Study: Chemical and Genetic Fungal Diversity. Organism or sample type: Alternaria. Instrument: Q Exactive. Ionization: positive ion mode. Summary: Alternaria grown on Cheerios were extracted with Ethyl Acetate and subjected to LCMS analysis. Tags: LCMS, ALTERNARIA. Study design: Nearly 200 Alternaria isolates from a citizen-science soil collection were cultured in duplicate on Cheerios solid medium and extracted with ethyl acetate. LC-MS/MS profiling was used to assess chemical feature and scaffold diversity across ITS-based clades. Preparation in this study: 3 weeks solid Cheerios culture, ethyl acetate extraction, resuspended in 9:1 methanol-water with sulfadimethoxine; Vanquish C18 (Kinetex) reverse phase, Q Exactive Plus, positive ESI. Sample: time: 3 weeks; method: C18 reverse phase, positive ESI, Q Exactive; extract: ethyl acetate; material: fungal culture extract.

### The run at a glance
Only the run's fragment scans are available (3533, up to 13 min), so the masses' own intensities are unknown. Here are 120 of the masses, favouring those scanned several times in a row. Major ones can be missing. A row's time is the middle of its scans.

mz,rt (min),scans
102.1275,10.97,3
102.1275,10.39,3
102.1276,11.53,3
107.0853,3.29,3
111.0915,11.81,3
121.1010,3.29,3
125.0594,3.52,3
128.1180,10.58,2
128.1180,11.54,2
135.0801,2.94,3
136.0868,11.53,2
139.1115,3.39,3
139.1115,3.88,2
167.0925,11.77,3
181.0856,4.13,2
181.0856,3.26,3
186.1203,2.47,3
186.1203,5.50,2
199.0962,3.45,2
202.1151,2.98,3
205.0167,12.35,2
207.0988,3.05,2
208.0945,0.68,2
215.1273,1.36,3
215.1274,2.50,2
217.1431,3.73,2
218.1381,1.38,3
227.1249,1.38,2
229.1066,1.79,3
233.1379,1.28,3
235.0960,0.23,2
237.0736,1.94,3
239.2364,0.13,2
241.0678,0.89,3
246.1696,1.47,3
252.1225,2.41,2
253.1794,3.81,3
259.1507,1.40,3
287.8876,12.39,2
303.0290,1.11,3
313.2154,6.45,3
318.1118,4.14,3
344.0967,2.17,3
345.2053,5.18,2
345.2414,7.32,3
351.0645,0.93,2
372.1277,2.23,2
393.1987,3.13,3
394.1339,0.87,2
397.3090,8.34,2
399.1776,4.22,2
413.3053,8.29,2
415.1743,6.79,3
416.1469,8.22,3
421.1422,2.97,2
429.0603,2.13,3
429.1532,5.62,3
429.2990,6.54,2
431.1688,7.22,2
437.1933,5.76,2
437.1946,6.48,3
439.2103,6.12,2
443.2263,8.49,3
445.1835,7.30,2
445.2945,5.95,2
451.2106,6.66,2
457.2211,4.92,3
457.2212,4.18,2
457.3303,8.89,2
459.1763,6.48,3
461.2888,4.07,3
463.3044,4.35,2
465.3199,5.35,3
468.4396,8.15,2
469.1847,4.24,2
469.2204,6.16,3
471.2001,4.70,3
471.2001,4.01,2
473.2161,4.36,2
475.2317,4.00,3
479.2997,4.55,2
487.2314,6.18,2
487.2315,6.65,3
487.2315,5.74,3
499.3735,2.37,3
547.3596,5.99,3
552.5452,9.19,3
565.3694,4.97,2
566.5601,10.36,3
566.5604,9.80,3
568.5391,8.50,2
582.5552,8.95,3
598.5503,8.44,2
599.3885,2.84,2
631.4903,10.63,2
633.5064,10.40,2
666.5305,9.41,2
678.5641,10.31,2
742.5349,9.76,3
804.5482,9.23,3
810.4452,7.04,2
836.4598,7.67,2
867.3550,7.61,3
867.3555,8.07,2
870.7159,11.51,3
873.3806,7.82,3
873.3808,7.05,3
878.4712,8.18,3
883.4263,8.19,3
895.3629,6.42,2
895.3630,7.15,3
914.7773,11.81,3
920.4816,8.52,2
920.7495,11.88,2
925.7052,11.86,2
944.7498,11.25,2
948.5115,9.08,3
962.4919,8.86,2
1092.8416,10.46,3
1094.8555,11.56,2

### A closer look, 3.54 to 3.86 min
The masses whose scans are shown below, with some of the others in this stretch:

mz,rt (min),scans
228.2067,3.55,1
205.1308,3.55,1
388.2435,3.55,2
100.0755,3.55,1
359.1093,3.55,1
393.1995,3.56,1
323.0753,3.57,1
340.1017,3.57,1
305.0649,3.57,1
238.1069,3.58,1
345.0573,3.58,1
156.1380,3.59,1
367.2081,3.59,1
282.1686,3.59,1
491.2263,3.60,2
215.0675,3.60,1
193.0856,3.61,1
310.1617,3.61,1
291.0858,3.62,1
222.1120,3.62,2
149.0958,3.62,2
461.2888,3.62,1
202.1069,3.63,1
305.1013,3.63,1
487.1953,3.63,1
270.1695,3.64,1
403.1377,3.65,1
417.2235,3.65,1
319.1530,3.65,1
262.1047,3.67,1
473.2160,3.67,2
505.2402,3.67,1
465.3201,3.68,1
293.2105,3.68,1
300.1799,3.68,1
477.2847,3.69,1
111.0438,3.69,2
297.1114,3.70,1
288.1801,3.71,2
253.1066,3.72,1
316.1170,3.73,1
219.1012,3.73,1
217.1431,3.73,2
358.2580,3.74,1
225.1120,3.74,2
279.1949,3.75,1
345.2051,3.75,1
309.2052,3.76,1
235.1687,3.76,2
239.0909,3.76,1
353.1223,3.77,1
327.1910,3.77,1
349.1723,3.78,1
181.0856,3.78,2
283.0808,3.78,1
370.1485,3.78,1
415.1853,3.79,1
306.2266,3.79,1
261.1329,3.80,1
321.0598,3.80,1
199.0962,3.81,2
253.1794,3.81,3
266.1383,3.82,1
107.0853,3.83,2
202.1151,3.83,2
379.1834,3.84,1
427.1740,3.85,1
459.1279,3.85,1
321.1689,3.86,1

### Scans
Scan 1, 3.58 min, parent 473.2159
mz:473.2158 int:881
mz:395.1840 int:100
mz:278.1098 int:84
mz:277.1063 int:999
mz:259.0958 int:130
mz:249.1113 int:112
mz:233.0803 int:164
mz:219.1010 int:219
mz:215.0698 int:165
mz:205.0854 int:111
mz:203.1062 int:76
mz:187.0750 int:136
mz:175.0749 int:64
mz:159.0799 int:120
Composition C26H33O8+; not identified further. Confidence 0.98.
Peak assignments:
- 159.0799 C11H11O+
- 175.0749 C11H11O2+
- 187.0750 C12H11O2+
- 203.1062 C13H15O2+
- 205.0854 C12H13O3+
- 215.0698 C13H11O3+
- 219.1010 C13H15O3+
- 233.0803 C13H13O4+
- 249.1113 C14H17O4+
- 259.0958 C15H15O4+
- 277.1063 C15H17O5+ (loss of C11H16O3)
- 395.1840 C24H27O5+ (loss of C2H6O3)
- 473.2158 C26H33O8+ precursor

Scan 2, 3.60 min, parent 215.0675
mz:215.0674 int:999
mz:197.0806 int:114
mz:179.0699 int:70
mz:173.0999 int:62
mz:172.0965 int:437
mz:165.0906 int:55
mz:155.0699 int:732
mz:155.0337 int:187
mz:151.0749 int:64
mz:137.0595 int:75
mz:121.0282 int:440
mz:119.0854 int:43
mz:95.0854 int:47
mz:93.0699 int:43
Best ion formula, uncertain: C11H12NaO3+. Confidence 0.65.
Peak assignments:
- 93.0699 C7H9+ (loss of C4H3NaO3)
- 95.0854 C7H11+ (loss of C4HNaO3)
- 119.0854 C9H11+ (loss of C2HNaO3)
- 121.0282 C7H5O2+ (loss of C4H7NaO)
- 137.0595 C8H9O2+ (loss of C3H3NaO)
- 151.0749 C9H11O2+ (loss of C2HNaO)
- 155.0699 C8H11O3+ (loss of C3HNa)
- 179.0699 C10H11O3+ (loss of CHNa)
- 215.0674 C11H12NaO3+ precursor

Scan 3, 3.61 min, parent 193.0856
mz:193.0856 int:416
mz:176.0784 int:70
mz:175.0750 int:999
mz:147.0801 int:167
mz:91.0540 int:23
Composition C11H13O3+; not identified further. Confidence 1.00.
Peak assignments:
- 147.0801 C10H11O+ (loss of CH2O2)
- 175.0750 C11H11O2+ (loss of H2O)
- 193.0856 C11H13O3+ precursor

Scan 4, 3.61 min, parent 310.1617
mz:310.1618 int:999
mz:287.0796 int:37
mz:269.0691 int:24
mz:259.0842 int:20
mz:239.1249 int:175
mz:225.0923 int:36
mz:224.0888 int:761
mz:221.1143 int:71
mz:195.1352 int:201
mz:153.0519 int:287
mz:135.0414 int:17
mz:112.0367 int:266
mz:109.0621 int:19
Ion C14H25NNaO5+, likely [M+Na]+ of C14H25NO5; structure open. Confidence 0.98. Class: Carboxylic acids and derivatives.
Peak assignments:
- 112.0367 C3H7NNaO2+ (loss of C11H18O3)
- 153.0519 C6H10NaO3+ (loss of C8H15NO2)
- 195.1352 C10H20NaO2+ (loss of C4H5NO3)
- 221.1143 C11H18NaO3+ (loss of C3H7NO2)
- 224.0888 C9H15NNaO4+ (loss of C5H10O)
- 239.1249 C11H20NaO4+ (loss of C3H5NO)
- 310.1618 C14H25NNaO5+ precursor

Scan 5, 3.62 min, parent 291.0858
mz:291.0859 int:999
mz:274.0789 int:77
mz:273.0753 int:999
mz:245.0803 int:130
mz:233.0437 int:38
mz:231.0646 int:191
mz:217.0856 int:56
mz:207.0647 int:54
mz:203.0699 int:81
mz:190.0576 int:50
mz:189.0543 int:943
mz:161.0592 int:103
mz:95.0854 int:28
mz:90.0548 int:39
Ion C15H15O6+, likely [M+H]+ of C15H14O6; structure open. Confidence 0.96.
Peak assignments:
- 161.0592 C10H9O2+ (loss of C5H6O4)
- 189.0543 C11H9O3+ (loss of C4H6O3)
- 203.0699 C12H11O3+ (loss of C3H4O3)
- 207.0647 C11H11O4+ (loss of C4H4O2)
- 217.0856 C13H13O3+ (loss of C2H2O3)
- 231.0646 C13H11O4+ (loss of C2H4O2)
- 245.0803 C14H13O4+ (loss of CH2O2)
- 273.0753 C15H13O5+ (loss of H2O)
- 291.0859 C15H15O6+ precursor

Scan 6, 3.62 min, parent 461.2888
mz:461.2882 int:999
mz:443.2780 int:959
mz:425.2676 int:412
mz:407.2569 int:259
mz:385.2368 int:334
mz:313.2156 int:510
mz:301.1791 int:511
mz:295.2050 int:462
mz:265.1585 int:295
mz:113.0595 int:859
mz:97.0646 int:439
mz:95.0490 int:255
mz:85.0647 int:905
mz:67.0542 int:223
Composition C27H41O6+; not identified further. Confidence 1.00.
Peak assignments:
- 67.0542 C5H7+
- 85.0647 C5H9O+
- 95.0490 C6H7O+
- 97.0646 C6H9O+
- 113.0595 C6H9O2+
- 295.2050 C21H27O+ (loss of C6H14O5)
- 301.1791 C19H25O3+ (loss of C8H16O3)
- 313.2156 C21H29O2+ (loss of C6H12O4)
- 385.2368 C24H33O4+ (loss of C3H8O2)
- 407.2569 C27H35O3+ (loss of 3 H2O)
- 425.2676 C27H37O4+ (loss of 2 H2O)
- 443.2780 C27H39O5+ (loss of H2O)
- 461.2882 C27H41O6+ precursor

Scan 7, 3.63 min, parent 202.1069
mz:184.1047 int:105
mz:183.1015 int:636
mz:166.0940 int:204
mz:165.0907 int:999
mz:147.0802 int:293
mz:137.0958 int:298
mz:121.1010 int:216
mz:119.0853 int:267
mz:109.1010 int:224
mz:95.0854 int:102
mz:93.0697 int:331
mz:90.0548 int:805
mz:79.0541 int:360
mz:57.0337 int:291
Ion C9H16NO4+, likely [M+H]+ of C9H15NO4; structure open.

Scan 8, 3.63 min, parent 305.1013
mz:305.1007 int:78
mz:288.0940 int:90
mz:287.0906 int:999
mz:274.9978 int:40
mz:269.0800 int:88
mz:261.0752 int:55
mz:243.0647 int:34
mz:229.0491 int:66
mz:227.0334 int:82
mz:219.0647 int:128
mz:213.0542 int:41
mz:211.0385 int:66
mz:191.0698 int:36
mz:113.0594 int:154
Composition C16H17O6+; not identified further. Confidence 1.00.
Peak assignments:
- 113.0594 C6H9O2+ (loss of C10H8O4)
- 211.0385 C13H7O3+
- 213.0542 C13H9O3+ (loss of C3H8O3)
- 219.0647 C12H11O4+ (loss of C4H6O2)
- 227.0334 C13H7O4+
- 229.0491 C13H9O4+ (loss of C3H8O2)
- 261.0752 C14H13O5+ (loss of C2H4O)
- 269.0800 C16H13O4+ (loss of 2 H2O)
- 287.0906 C16H15O5+ (loss of H2O)
- 305.1007 C16H17O6+ precursor

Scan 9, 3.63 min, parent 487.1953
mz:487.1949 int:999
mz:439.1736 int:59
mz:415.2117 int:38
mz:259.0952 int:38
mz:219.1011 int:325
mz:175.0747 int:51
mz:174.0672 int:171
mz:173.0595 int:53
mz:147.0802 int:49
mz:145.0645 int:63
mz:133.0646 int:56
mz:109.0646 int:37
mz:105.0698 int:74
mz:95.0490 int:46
Best ion formula, uncertain: C26H31O9+. Confidence 0.79.
Peak assignments:
- 95.0490 C6H7O+
- 105.0698 C8H9+
- 109.0646 C7H9O+
- 133.0646 C9H9O+
- 145.0645 C10H9O+
- 147.0802 C10H11O+
- 173.0595 C11H9O2+
- 174.0672 C11H10O2+•
- 175.0747 C11H11O2+
- 219.1011 C13H15O3+
- 259.0952 C15H15O4+
- 415.2117 C24H31O6+ (loss of C2O3)
- 439.1736 C25H27O7+ (loss of CH4O2)
- 487.1949 C26H31O9+ precursor

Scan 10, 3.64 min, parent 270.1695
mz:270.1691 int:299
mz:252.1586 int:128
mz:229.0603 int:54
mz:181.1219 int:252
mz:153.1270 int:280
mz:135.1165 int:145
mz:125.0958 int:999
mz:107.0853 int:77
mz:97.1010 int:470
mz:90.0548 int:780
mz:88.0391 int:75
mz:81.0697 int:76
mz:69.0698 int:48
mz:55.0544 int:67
Composition C14H24NO4+; not identified further. Confidence 0.98. Class: Carboxylic acids and derivatives.
Peak assignments:
- 55.0544 C4H7+
- 69.0698 C5H9+
- 81.0697 C6H9+ (loss of C8H15NO4)
- 88.0391 C3H6NO2+ (loss of C11H18O2)
- 90.0548 C3H8NO2+ (loss of C11H16O2)
- 97.1010 C7H13+ (loss of C7H11NO4)
- 107.0853 C8H11+ (loss of C6H13NO4)
- 125.0958 C8H13O+ (loss of C6H11NO3)
- 135.1165 C10H15+ (loss of C4H9NO4)
- 153.1270 C10H17O+ (loss of C4H7NO3)
- 181.1219 C11H17O2+ (loss of C3H7NO2)
- 252.1586 C14H22NO3+ (loss of H2O)
- 270.1691 C14H24NO4+ precursor

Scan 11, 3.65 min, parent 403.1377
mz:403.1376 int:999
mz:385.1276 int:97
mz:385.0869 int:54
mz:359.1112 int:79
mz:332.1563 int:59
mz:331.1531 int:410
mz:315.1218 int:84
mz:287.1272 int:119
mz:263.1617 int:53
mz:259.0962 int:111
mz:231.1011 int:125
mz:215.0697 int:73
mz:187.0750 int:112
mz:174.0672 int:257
Ion C21H23O8+, likely [M+H]+ of C21H22O8; structure open. Confidence 0.95.
Peak assignments:
- 174.0672 C11H10O2+•
- 187.0750 C12H11O2+
- 215.0697 C13H11O3+ (loss of C8H12O5)
- 231.1011 C14H15O3+ (loss of C7H8O5)
- 259.0962 C15H15O4+ (loss of C6H8O4)
- 287.1272 C17H19O4+ (loss of C4H4O4)
- 315.1218 C18H19O5+ (loss of C3H4O3)
- 331.1531 C19H23O5+ (loss of C2O3)
- 359.1112 C19H19O7+ (loss of C2H4O)
- 385.1276 C21H21O7+ (loss of H2O)
- 403.1376 C21H23O8+ precursor

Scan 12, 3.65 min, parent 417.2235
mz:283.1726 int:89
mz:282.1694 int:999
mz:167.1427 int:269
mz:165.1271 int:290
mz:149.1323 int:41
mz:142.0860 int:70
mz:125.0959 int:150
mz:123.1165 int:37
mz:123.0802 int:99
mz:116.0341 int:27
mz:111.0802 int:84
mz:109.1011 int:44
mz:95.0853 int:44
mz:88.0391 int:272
Best ion formula, uncertain: C22H34NaO6+. This scan alone may not settle the call. Much of the strong signal is not assigned to this ion.

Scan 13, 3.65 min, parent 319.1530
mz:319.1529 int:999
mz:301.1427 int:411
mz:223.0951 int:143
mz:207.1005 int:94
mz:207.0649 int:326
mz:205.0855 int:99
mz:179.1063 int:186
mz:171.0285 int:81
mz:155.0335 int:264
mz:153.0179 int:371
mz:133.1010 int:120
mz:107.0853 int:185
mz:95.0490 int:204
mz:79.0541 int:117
Ion C18H23O5+, likely [M+H]+ of C18H22O5; structure open. Confidence 0.95.
Peak assignments:
- 79.0541 C6H7+
- 95.0490 C6H7O+
- 107.0853 C8H11+
- 133.1010 C10H13+ (loss of C8H10O5)
- 153.0179 C7H5O4+ (loss of C11H18O)
- 155.0335 C7H7O4+ (loss of C11H16O)
- 171.0285 C7H7O5+ (loss of C11H16)
- 179.1063 C11H15O2+ (loss of C7H8O3)
- 205.0855 C12H13O3+ (loss of C6H10O2)
- 207.0649 C11H11O4+ (loss of C7H12O)
- 207.1005 C12H15O3+ (loss of C6H8O2)
- 223.0951 C12H15O4+ (loss of C6H8O)
- 301.1427 C18H21O4+ (loss of H2O)
- 319.1529 C18H23O5+ precursor

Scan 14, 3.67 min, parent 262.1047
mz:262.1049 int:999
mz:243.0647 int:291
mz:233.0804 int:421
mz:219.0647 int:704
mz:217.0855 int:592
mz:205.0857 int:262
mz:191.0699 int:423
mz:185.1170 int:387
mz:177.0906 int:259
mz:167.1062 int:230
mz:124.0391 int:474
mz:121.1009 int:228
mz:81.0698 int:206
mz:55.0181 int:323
Ion C12H17NNaO4+, likely [M+Na]+ of C12H17NO4; structure open. This scan alone may not settle the call. Confidence 0.73.
Ranked candidates for C12H17NO4 [M+Na]+:
- Dihydroisoflavipucine, Cc1cc2c(c(=O)[nH]1)OC(C(O)CC(C)C)O2 14%
- none of these 86%
Peak assignments:
- 55.0181 C3H3O+
- 81.0698 C6H9+ (loss of C6H8NNaO4)
- 124.0391 C6H6NO2+ (loss of C6H11NaO2)
- 167.1062 C10H15O2+ (loss of C2H2NNaO2)
- 177.0906 C11H13O2+ (loss of CH4NNaO2)
- 185.1170 C10H17O3+ (loss of C2NNaO)
- 191.0699 C11H11O3+
- 205.0857 C12H13O3+
- 262.1049 C12H17NNaO4+ precursor

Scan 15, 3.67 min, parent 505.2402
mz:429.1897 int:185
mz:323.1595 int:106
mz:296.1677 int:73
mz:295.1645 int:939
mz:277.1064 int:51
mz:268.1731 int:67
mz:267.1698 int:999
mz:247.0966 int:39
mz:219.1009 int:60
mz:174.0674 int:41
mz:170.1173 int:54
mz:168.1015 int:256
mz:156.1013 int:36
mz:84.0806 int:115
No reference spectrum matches. Formula: undetermined. Low-mass fragments fit 170.1173 C9H16NO2+, 84.0806 C5H10N+.

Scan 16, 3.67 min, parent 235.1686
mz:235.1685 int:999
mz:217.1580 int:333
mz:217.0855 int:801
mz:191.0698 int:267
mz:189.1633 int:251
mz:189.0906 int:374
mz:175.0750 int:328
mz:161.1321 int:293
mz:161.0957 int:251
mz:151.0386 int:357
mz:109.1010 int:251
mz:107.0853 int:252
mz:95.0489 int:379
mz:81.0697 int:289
Composition C15H23O2+; not identified further. Confidence 1.00.
Peak assignments:
- 81.0697 C6H9+ (loss of C9H14O2)
- 95.0489 C6H7O+ (loss of C9H16O)
- 107.0853 C8H11+ (loss of C7H12O2)
- 109.1010 C8H13+ (loss of C7H10O2)
- 161.0957 C11H13O+ (loss of C4H10O)
- 161.1321 C12H17+ (loss of C3H6O2)
- 189.1633 C14H21+ (loss of CH2O2)
- 217.1580 C15H21O+ (loss of H2O)
- 235.1685 C15H23O2+ precursor

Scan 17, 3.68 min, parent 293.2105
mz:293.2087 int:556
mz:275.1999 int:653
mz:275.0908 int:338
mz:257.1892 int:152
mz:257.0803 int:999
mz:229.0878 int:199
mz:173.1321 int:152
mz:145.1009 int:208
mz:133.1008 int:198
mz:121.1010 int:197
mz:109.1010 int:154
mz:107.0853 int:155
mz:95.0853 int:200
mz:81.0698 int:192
Composition C18H29O3+; not identified further. Confidence 1.00.
Peak assignments:
- 81.0698 C6H9+
- 95.0853 C7H11+ (loss of C11H18O3)
- 107.0853 C8H11+ (loss of C10H18O3)
- 109.1010 C8H13+ (loss of C10H16O3)
- 133.1008 C10H13+ (loss of C8H16O3)
- 145.1009 C11H13+ (loss of C7H16O3)
- 173.1321 C13H17+ (loss of C5H12O3)
- 257.1892 C18H25O+ (loss of 2 H2O)
- 275.1999 C18H27O2+ (loss of H2O)
- 293.2087 C18H29O3+ precursor

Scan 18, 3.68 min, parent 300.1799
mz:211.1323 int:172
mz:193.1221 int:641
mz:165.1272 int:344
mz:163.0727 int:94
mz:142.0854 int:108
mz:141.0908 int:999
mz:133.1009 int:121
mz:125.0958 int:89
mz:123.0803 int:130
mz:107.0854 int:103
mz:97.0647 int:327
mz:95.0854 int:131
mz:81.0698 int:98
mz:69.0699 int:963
Composition C15H26NO5+; not identified further. Confidence 1.00.
Peak assignments:
- 69.0699 C5H9+
- 81.0698 C6H9+
- 95.0854 C7H11+
- 97.0647 C6H9O+
- 107.0854 C8H11+ (loss of C7H15NO5)
- 123.0803 C8H11O+ (loss of C7H15NO4)
- 125.0958 C8H13O+ (loss of C7H13NO4)
- 133.1009 C10H13+ (loss of C5H13NO5)
- 141.0908 C8H13O2+ (loss of C7H13NO3)
- 142.0854 C7H12NO2+ (loss of C8H14O3)
- 165.1272 C11H17O+ (loss of C4H9NO4)
- 193.1221 C12H17O2+ (loss of C3H9NO3)
- 211.1323 C12H19O3+ (loss of C3H7NO2)

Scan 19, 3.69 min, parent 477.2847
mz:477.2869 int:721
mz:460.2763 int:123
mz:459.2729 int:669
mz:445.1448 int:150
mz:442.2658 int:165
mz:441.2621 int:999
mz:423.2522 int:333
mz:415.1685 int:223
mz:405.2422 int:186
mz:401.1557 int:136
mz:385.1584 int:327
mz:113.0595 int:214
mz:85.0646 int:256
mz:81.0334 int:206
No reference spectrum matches. Formula candidates: C27H41O7+, score 0.58. The first would be C27H40O7 as [M+H]+. If C27H41O7+: fragments: 459.2729 C27H39O6+, 441.2621 C27H37O5+, 423.2522 C27H35O4+, 405.2422 C27H33O3+, 113.0595 C6H9O2+, 85.0646 C5H9O+, 81.0334 C5H5O+. Precursor loses 3 H2O to 423.2522.

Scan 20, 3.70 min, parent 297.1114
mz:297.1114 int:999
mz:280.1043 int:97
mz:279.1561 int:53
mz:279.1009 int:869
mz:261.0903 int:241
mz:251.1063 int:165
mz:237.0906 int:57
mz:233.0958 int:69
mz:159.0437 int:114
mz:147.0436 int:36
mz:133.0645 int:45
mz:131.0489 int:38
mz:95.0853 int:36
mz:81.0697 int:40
Composition C18H17O4+; not identified further. Confidence 1.00.
Peak assignments:
- 81.0697 C6H9+
- 95.0853 C7H11+
- 131.0489 C9H7O+ (loss of C9H10O3)
- 133.0645 C9H9O+ (loss of C9H8O3)
- 147.0436 C9H7O2+ (loss of C9H10O2)
- 159.0437 C10H7O2+ (loss of C8H10O2)
- 233.0958 C17H13O+ (loss of CH2O2 + H2O)
- 237.0906 C16H13O2+ (loss of C2H4O2)
- 251.1063 C17H15O2+ (loss of CH2O2)
- 261.0903 C18H13O2+ (loss of 2 H2O)
- 279.1009 C18H15O3+ (loss of H2O)
- 297.1114 C18H17O4+ precursor

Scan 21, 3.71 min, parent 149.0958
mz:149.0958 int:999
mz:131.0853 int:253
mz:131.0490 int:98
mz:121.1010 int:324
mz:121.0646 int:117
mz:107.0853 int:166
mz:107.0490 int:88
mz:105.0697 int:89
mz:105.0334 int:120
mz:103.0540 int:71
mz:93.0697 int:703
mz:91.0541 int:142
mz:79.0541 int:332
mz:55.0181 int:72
Composition C10H13O+; not identified further. Confidence 1.00.
Peak assignments:
- 55.0181 C3H3O+ (loss of C7H10)
- 79.0541 C6H7+ (loss of C4H6O)
- 91.0541 C7H7+ (loss of C3H6O)
- 93.0697 C7H9+ (loss of C3H4O)
- 103.0540 C8H7+ (loss of C2H6O)
- 105.0334 C7H5O+ (loss of C3H8)
- 105.0697 C8H9+ (loss of C2H4O)
- 107.0490 C7H7O+ (loss of C3H6)
- 107.0853 C8H11+ (loss of C2H2O)
- 121.0646 C8H9O+ (loss of C2H4)
- 131.0853 C10H11+ (loss of H2O)
- 149.0958 C10H13O+ precursor

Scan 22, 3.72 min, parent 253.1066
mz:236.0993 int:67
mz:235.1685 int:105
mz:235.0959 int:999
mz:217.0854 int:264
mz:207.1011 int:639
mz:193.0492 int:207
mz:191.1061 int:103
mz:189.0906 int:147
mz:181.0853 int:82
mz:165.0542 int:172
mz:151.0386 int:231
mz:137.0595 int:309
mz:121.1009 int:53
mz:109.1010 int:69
Ion C13H17O5+, likely [M+H]+ of C13H16O5; structure open. Confidence 0.98.
Peak assignments:
- 109.1010 C8H13+ (loss of C5H4O5)
- 137.0595 C8H9O2+ (loss of C5H8O3)
- 151.0386 C8H7O3+ (loss of C5H10O2)
- 165.0542 C9H9O3+ (loss of C4H8O2)
- 181.0853 C10H13O3+ (loss of C3H4O2)
- 189.0906 C12H13O2+ (loss of CH2O2 + H2O)
- 191.1061 C12H15O2+ (loss of CH2O3)
- 193.0492 C10H9O4+ (loss of C3H8O)
- 207.1011 C12H15O3+ (loss of CH2O2)
- 217.0854 C13H13O3+ (loss of 2 H2O)
- 235.0959 C13H15O4+ (loss of H2O)

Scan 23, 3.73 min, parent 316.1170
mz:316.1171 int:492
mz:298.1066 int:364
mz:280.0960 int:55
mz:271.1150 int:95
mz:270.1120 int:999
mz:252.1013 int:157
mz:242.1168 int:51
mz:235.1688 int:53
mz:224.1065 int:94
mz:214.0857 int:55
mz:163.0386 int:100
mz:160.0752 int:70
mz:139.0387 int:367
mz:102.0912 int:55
Ion C17H18NO5+, likely [M+H]+ of C17H17NO5; structure open. Confidence 0.91.
Peak assignments:
- 102.0912 C5H12NO+
- 139.0387 C7H7O3+ (loss of C10H11NO2)
- 160.0752 C10H10NO+ (loss of C7H8O4)
- 163.0386 C9H7O3+ (loss of C8H11NO2)
- 214.0857 C13H12NO2+ (loss of C4H6O3)
- 224.1065 C15H14NO+ (loss of C2H4O4)
- 242.1168 C15H16NO2+ (loss of C2H2O3)
- 252.1013 C16H14NO2+ (loss of CH2O2 + H2O)
- 270.1120 C16H16NO3+ (loss of CH2O2)
- 280.0960 C17H14NO3+ (loss of 2 H2O)
- 298.1066 C17H16NO4+ (loss of H2O)
- 316.1171 C17H18NO5+ precursor

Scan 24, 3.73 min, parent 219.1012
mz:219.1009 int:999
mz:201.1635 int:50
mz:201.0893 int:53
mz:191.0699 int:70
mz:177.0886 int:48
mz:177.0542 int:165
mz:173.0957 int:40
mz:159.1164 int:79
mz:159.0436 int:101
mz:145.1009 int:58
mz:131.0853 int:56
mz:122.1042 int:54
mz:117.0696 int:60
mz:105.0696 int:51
Composition C13H15O3+; not identified further. Confidence 0.98.
Peak assignments:
- 105.0696 C8H9+ (loss of C5H6O3)
- 117.0696 C9H9+ (loss of C4H6O3)
- 131.0853 C10H11+ (loss of C3H4O3)
- 145.1009 C11H13+ (loss of C2H2O3)
- 159.0436 C10H7O2+ (loss of C3H8O)
- 173.0957 C12H13O+ (loss of CH2O2)
- 177.0542 C10H9O3+ (loss of C3H6)
- 191.0699 C11H11O3+ (loss of C2H4)
- 219.1009 C13H15O3+ precursor

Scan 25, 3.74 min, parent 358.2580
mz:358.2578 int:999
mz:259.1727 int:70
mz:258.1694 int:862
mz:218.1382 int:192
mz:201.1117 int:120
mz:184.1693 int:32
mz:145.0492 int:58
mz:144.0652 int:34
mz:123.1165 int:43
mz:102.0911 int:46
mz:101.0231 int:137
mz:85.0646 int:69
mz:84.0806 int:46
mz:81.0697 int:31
Ion C19H36NO5+, likely [M+H]+ of C19H35NO5; structure open. Confidence 0.99.
Ranked candidates for C19H35NO5 [M+H]+:
- CCCCOC(=O)CCC(=O)OCCN1C(C)(C)CC(O)CC1(C)C (in silico) 20%
- CC(C)COC(=O)CCC(=O)OCCN1C(C)(C)CC(O)CC1(C)C (in silico) 3%
- none of these 77%
Peak assignments:
- 84.0806 C5H10N+
- 85.0646 C5H9O+
- 101.0231 C4H5O3+
- 102.0911 C5H12NO+
- 123.1165 C9H15+
- 145.0492 C6H9O4+
- 201.1117 C10H17O4+ (loss of C9H19NO)
- 218.1382 C10H20NO4+ (loss of C9H16O)
- 258.1694 C13H24NO4+ (loss of C6H12O)
- 358.2578 C19H36NO5+ precursor

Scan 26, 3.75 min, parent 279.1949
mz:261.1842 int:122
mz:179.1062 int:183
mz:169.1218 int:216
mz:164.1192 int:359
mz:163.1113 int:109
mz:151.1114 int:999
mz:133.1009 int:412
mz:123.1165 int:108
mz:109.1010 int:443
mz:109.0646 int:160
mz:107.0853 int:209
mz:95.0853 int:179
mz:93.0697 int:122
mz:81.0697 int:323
Composition C17H27O3+; not identified further. Confidence 1.00.
Peak assignments:
- 81.0697 C6H9+ (loss of C11H18O3)
- 93.0697 C7H9+ (loss of C10H18O3)
- 95.0853 C7H11+ (loss of C10H16O3)
- 107.0853 C8H11+ (loss of C9H16O3)
- 109.0646 C7H9O+ (loss of C10H18O2)
- 109.1010 C8H13+ (loss of C9H14O3)
- 123.1165 C9H15+ (loss of C8H12O3)
- 133.1009 C10H13+ (loss of C7H14O3)
- 151.1114 C10H15O+ (loss of C7H12O2)
- 163.1113 C11H15O+ (loss of C6H12O2)
- 164.1192 C11H16O+•
- 169.1218 C10H17O2+ (loss of C7H10O)
- 179.1062 C11H15O2+ (loss of C6H12O)
- 261.1842 C17H25O2+ (loss of H2O)

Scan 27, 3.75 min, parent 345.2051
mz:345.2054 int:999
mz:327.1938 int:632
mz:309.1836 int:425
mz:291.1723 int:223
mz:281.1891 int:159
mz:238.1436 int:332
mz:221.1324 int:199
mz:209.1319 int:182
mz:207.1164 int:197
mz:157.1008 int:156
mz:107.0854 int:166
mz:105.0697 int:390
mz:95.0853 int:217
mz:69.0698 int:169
Composition C21H29O4+; not identified further. Confidence 0.99.
Peak assignments:
- 69.0698 C5H9+
- 95.0853 C7H11+
- 105.0697 C8H9+
- 107.0854 C8H11+
- 157.1008 C12H13+ (loss of C9H16O4)
- 209.1319 C16H17+ (loss of C5H12O4)
- 281.1891 C20H25O+ (loss of CH2O2 + H2O)
- 309.1836 C21H25O2+ (loss of 2 H2O)
- 327.1938 C21H27O3+ (loss of H2O)
- 345.2054 C21H29O4+ precursor

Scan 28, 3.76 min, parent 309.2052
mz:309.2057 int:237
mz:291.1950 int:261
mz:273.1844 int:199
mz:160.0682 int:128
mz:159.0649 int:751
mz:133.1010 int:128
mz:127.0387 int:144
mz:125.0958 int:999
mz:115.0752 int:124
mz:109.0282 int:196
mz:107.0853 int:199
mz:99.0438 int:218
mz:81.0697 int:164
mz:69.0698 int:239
Composition C18H29O4+; not identified further. Confidence 0.98.
Peak assignments:
- 69.0698 C5H9+
- 81.0697 C6H9+
- 99.0438 C5H7O2+
- 107.0853 C8H11+
- 109.0282 C6H5O2+
- 115.0752 C6H11O2+ (loss of C12H18O2)
- 125.0958 C8H13O+ (loss of C10H16O3)
- 127.0387 C6H7O3+ (loss of C12H22O)
- 133.1010 C10H13+ (loss of C8H16O4)
- 159.0649 C7H11O4+ (loss of C11H18)
- 273.1844 C18H25O2+ (loss of 2 H2O)
- 291.1950 C18H27O3+ (loss of H2O)
- 309.2057 C18H29O4+ precursor

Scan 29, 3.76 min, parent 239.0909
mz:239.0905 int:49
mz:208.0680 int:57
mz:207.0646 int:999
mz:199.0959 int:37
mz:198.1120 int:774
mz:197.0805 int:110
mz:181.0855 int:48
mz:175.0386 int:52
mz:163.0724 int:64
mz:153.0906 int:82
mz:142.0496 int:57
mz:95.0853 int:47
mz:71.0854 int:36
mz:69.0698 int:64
Composition C12H15O5+; not identified further. This scan alone may not settle the call. Confidence 0.96.
Peak assignments:
- 69.0698 C5H9+ (loss of C7H6O5)
- 95.0853 C7H11+ (loss of C5H4O5)
- 153.0906 C9H13O2+ (loss of C3H2O3)
- 175.0386 C10H7O3+
- 181.0855 C10H13O3+ (loss of C2H2O2)
- 197.0805 C10H13O4+ (loss of C2H2O)
- 207.0646 C11H11O4+ (loss of CH4O)
- 239.0905 C12H15O5+ precursor

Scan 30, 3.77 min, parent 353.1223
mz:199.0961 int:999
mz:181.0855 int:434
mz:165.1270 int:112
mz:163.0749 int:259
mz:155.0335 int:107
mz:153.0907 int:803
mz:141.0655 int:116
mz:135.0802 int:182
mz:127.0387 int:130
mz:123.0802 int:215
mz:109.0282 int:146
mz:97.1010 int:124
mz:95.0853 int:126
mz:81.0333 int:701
Ion C17H21O8+, likely [M+H]+ of C17H20O8; structure open. Confidence 0.83.
Peak assignments:
- 81.0333 C5H5O+
- 95.0853 C7H11+
- 97.1010 C7H13+
- 109.0282 C6H5O2+
- 123.0802 C8H11O+
- 127.0387 C6H7O3+
- 135.0802 C9H11O+
- 153.0907 C9H13O2+
- 155.0335 C7H7O4+ (loss of C10H14O4)
- 163.0749 C10H11O2+ (loss of C7H10O6)
- 165.1270 C11H17O+ (loss of C6H4O7)
- 181.0855 C10H13O3+ (loss of C7H8O5)
- 199.0961 C10H15O4+ (loss of C7H6O4)

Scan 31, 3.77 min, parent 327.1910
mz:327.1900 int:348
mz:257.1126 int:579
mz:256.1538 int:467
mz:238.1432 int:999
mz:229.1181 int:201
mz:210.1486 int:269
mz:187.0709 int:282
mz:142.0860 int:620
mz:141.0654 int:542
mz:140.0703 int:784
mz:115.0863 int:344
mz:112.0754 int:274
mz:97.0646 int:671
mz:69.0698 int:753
Best ion formula, uncertain: C16H27N2O5+. This ion alone may not settle the call. Confidence 0.70.
Peak assignments:
- 69.0698 C5H9+
- 97.0646 C6H9O+
- 112.0754 C6H10NO+
- 115.0863 C5H11N2O+
- 140.0703 C7H10NO2+ (loss of C9H17NO3)
- 141.0654 C6H9N2O2+ (loss of C10H18O3)
- 142.0860 C7H12NO2+ (loss of C9H15NO3)
- 187.0709 C7H11N2O4+ (loss of C9H16O)
- 210.1486 C12H20NO2+ (loss of C4H7NO3)
- 229.1181 C10H17N2O4+ (loss of C6H10O)
- 238.1432 C13H20NO3+ (loss of C3H7NO2)
- 256.1538 C13H22NO4+ (loss of C3H5NO)
- 257.1126 C11H17N2O5+ (loss of C5H10)
- 327.1900 C16H27N2O5+ precursor

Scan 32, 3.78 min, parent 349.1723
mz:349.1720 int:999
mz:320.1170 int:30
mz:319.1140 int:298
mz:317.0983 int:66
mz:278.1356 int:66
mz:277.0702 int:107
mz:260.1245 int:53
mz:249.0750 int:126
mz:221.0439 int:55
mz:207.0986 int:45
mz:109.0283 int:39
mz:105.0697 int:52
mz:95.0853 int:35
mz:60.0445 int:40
Best ion formula, uncertain: C16H26N2NaO5+. This ion alone may not settle the call.

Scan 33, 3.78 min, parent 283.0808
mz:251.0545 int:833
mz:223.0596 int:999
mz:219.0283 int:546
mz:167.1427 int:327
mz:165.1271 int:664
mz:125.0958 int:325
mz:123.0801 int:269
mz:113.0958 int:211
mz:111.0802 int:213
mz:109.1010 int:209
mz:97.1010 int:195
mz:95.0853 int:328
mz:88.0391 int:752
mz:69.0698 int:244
Composition C13H15O7+; not identified further. This ion alone may not settle the call. Confidence 0.92.
Peak assignments:
- 69.0698 C5H9+
- 95.0853 C7H11+ (loss of C6H4O7)
- 111.0802 C7H11O+ (loss of C6H4O6)
- 123.0801 C8H11O+ (loss of C5H4O6)
- 219.0283 C11H7O5+
- 223.0596 C11H11O5+ (loss of C2H4O2)
- 251.0545 C12H11O6+ (loss of CH4O)

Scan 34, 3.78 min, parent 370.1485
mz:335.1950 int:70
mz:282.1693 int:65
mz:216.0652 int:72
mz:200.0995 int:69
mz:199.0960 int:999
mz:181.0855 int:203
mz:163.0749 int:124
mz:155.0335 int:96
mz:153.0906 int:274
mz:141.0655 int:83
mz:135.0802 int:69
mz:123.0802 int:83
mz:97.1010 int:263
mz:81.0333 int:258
Elutes with scan 30, and together they fit one molecule, C17H20O8, as [M+H]+ there and [M+NH4]+ here. The ion is then C17H24NO8+.
Peak assignments:
- 81.0333 C5H5O+
- 97.1010 C7H13+
- 123.0802 C8H11O+
- 135.0802 C9H11O+
- 153.0906 C9H13O2+
- 155.0335 C7H7O4+
- 163.0749 C10H11O2+
- 181.0855 C10H13O3+ (loss of C7H11NO5)
- 199.0960 C10H15O4+ (loss of C7H9NO4)
- 282.1693 C15H24NO4+ (loss of C2O4)

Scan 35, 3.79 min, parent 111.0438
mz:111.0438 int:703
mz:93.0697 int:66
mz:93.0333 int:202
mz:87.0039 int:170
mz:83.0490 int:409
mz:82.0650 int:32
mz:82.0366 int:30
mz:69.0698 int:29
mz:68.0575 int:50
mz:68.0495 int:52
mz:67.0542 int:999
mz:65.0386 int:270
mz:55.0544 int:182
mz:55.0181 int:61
Composition C6H7O2+; not identified further. Confidence 1.00.
Peak assignments:
- 55.0181 C3H3O+ (loss of C3H4O)
- 55.0544 C4H7+ (loss of C2O2)
- 65.0386 C5H5+ (loss of CH2O2)
- 67.0542 C5H7+ (loss of CO2)
- 83.0490 C5H7O+ (loss of CO)
- 93.0333 C6H5O+ (loss of H2O)
- 111.0438 C6H7O2+ precursor

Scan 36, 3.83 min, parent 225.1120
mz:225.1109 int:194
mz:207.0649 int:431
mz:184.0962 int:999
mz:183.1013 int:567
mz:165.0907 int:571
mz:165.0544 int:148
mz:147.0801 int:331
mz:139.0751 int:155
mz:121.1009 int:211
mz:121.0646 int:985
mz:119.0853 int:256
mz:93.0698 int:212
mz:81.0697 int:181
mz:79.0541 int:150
Ion C12H17O4+, likely [M+H]+ of C12H16O4; structure open. Confidence 0.82.
Peak assignments:
- 79.0541 C6H7+ (loss of C6H10O4)
- 81.0697 C6H9+ (loss of C6H8O4)
- 93.0698 C7H9+ (loss of C5H8O4)
- 119.0853 C9H11+ (loss of C3H6O4)
- 121.0646 C8H9O+ (loss of C4H8O3)
- 139.0751 C8H11O2+ (loss of C4H6O2)
- 147.0801 C10H11O+ (loss of C2H6O3)
- 165.0544 C9H9O3+ (loss of C3H8O)
- 165.0907 C10H13O2+ (loss of C2H4O2)
- 183.1013 C10H15O3+ (loss of C2H2O)
- 225.1109 C12H17O4+ precursor

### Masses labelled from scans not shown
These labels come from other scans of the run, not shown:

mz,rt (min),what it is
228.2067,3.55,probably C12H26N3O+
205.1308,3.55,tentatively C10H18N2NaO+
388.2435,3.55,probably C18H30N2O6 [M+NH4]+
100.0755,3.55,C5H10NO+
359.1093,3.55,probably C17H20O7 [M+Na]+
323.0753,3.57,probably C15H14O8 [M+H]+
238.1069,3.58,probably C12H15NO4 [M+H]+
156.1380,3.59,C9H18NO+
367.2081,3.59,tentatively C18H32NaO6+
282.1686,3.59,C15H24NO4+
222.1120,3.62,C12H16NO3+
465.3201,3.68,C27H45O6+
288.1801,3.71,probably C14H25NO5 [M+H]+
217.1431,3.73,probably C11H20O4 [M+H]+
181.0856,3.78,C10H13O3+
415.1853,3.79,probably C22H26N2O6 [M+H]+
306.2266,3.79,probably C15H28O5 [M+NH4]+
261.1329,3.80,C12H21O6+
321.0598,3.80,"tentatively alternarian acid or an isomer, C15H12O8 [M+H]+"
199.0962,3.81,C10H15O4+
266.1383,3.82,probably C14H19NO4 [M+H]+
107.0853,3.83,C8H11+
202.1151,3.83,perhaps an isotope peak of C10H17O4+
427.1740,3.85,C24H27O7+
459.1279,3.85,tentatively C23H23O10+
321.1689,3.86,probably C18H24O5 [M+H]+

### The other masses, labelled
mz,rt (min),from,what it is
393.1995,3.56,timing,probably [M+Na]+ of the molecule that gives 388.2435 (C18H30N2O6)
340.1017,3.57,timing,probably [M+NH4]+ of the molecule that gives 323.0753 (C15H14O8)
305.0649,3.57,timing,probably [M+H-H2O]+ of the molecule that gives 323.0753 (C15H14O8)
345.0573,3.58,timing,probably [M+Na]+ of the molecule that gives 323.0753 (C15H14O8)
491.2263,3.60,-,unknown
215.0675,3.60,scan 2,tentatively C11H12NaO3+
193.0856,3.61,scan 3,C11H13O3+
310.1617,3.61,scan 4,probably C14H25NO5 [M+Na]+
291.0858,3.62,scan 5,probably C15H14O6 [M+H]+
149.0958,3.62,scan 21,C10H13O+
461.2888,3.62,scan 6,C27H41O6+
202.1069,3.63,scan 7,probably C9H15NO4 [M+H]+
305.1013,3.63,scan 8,C16H17O6+
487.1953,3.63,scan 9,tentatively C26H31O9+
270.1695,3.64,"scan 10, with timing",probably [M+H-H2O]+ of the molecule that gives 288.1801 (C14H25NO5)
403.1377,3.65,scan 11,probably C21H22O8 [M+H]+
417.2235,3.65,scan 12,tentatively C22H34NaO6+ (the spectrum may be mixed)
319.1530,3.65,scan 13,probably C18H22O5 [M+H]+
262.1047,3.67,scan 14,probably C12H17NO4 [M+Na]+
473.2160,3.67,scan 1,C26H33O8+
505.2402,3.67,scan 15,unknown
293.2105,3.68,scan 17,C18H29O3+
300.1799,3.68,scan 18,C15H26NO5+
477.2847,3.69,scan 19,unknown
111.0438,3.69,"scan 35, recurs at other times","C6H7O2+ (perhaps background, or a peak's tail)"
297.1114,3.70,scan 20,C18H17O4+
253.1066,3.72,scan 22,probably C13H16O5 [M+H]+
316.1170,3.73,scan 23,probably C17H17NO5 [M+H]+
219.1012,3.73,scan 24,C13H15O3+
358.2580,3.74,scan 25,probably C19H35NO5 [M+H]+
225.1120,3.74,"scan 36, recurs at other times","probably C12H16O4 [M+H]+ (perhaps background, or a peak's tail)"
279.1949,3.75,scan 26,C17H27O3+
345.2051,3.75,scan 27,C21H29O4+
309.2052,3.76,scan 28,C18H29O4+
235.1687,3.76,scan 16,C15H23O2+
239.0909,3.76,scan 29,probably C12H15O5+
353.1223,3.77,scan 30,probably C17H20O8 [M+H]+
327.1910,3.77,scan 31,tentatively C16H27N2O5+
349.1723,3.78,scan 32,tentatively C16H26N2NaO5+
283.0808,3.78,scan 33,probably C13H15O7+
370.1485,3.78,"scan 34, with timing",probably [M+NH4]+ of the molecule that gives 353.1223 (C17H20O8)
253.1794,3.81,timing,probably [M+H-2H2O]+ of the molecule that gives 306.2266 (C15H28O5)
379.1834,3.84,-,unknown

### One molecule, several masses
- At 3.55 min, 2 masses probably come from one molecule, C18H30N2O6: 388.2435 [M+NH4]+ and 393.1995 [M+Na]+.
- At 3.57 min, 4 masses probably come from one molecule, C15H14O8: 323.0753 [M+H]+, 345.0573 [M+Na]+, 340.1017 [M+NH4]+ and 305.0649 [M+H-H2O]+.
- At 3.71 min, 2 masses probably come from one molecule, C14H25NO5: 288.1801 [M+H]+ and 270.1695 [M+H-H2O]+.
- At 3.77 min, 2 masses probably come from one molecule, C17H20O8: 353.1223 [M+H]+ and 370.1485 [M+NH4]+.
- At 3.79 min, 2 masses probably come from one molecule, C15H28O5: 306.2266 [M+NH4]+ and 253.1794 [M+H-2H2O]+.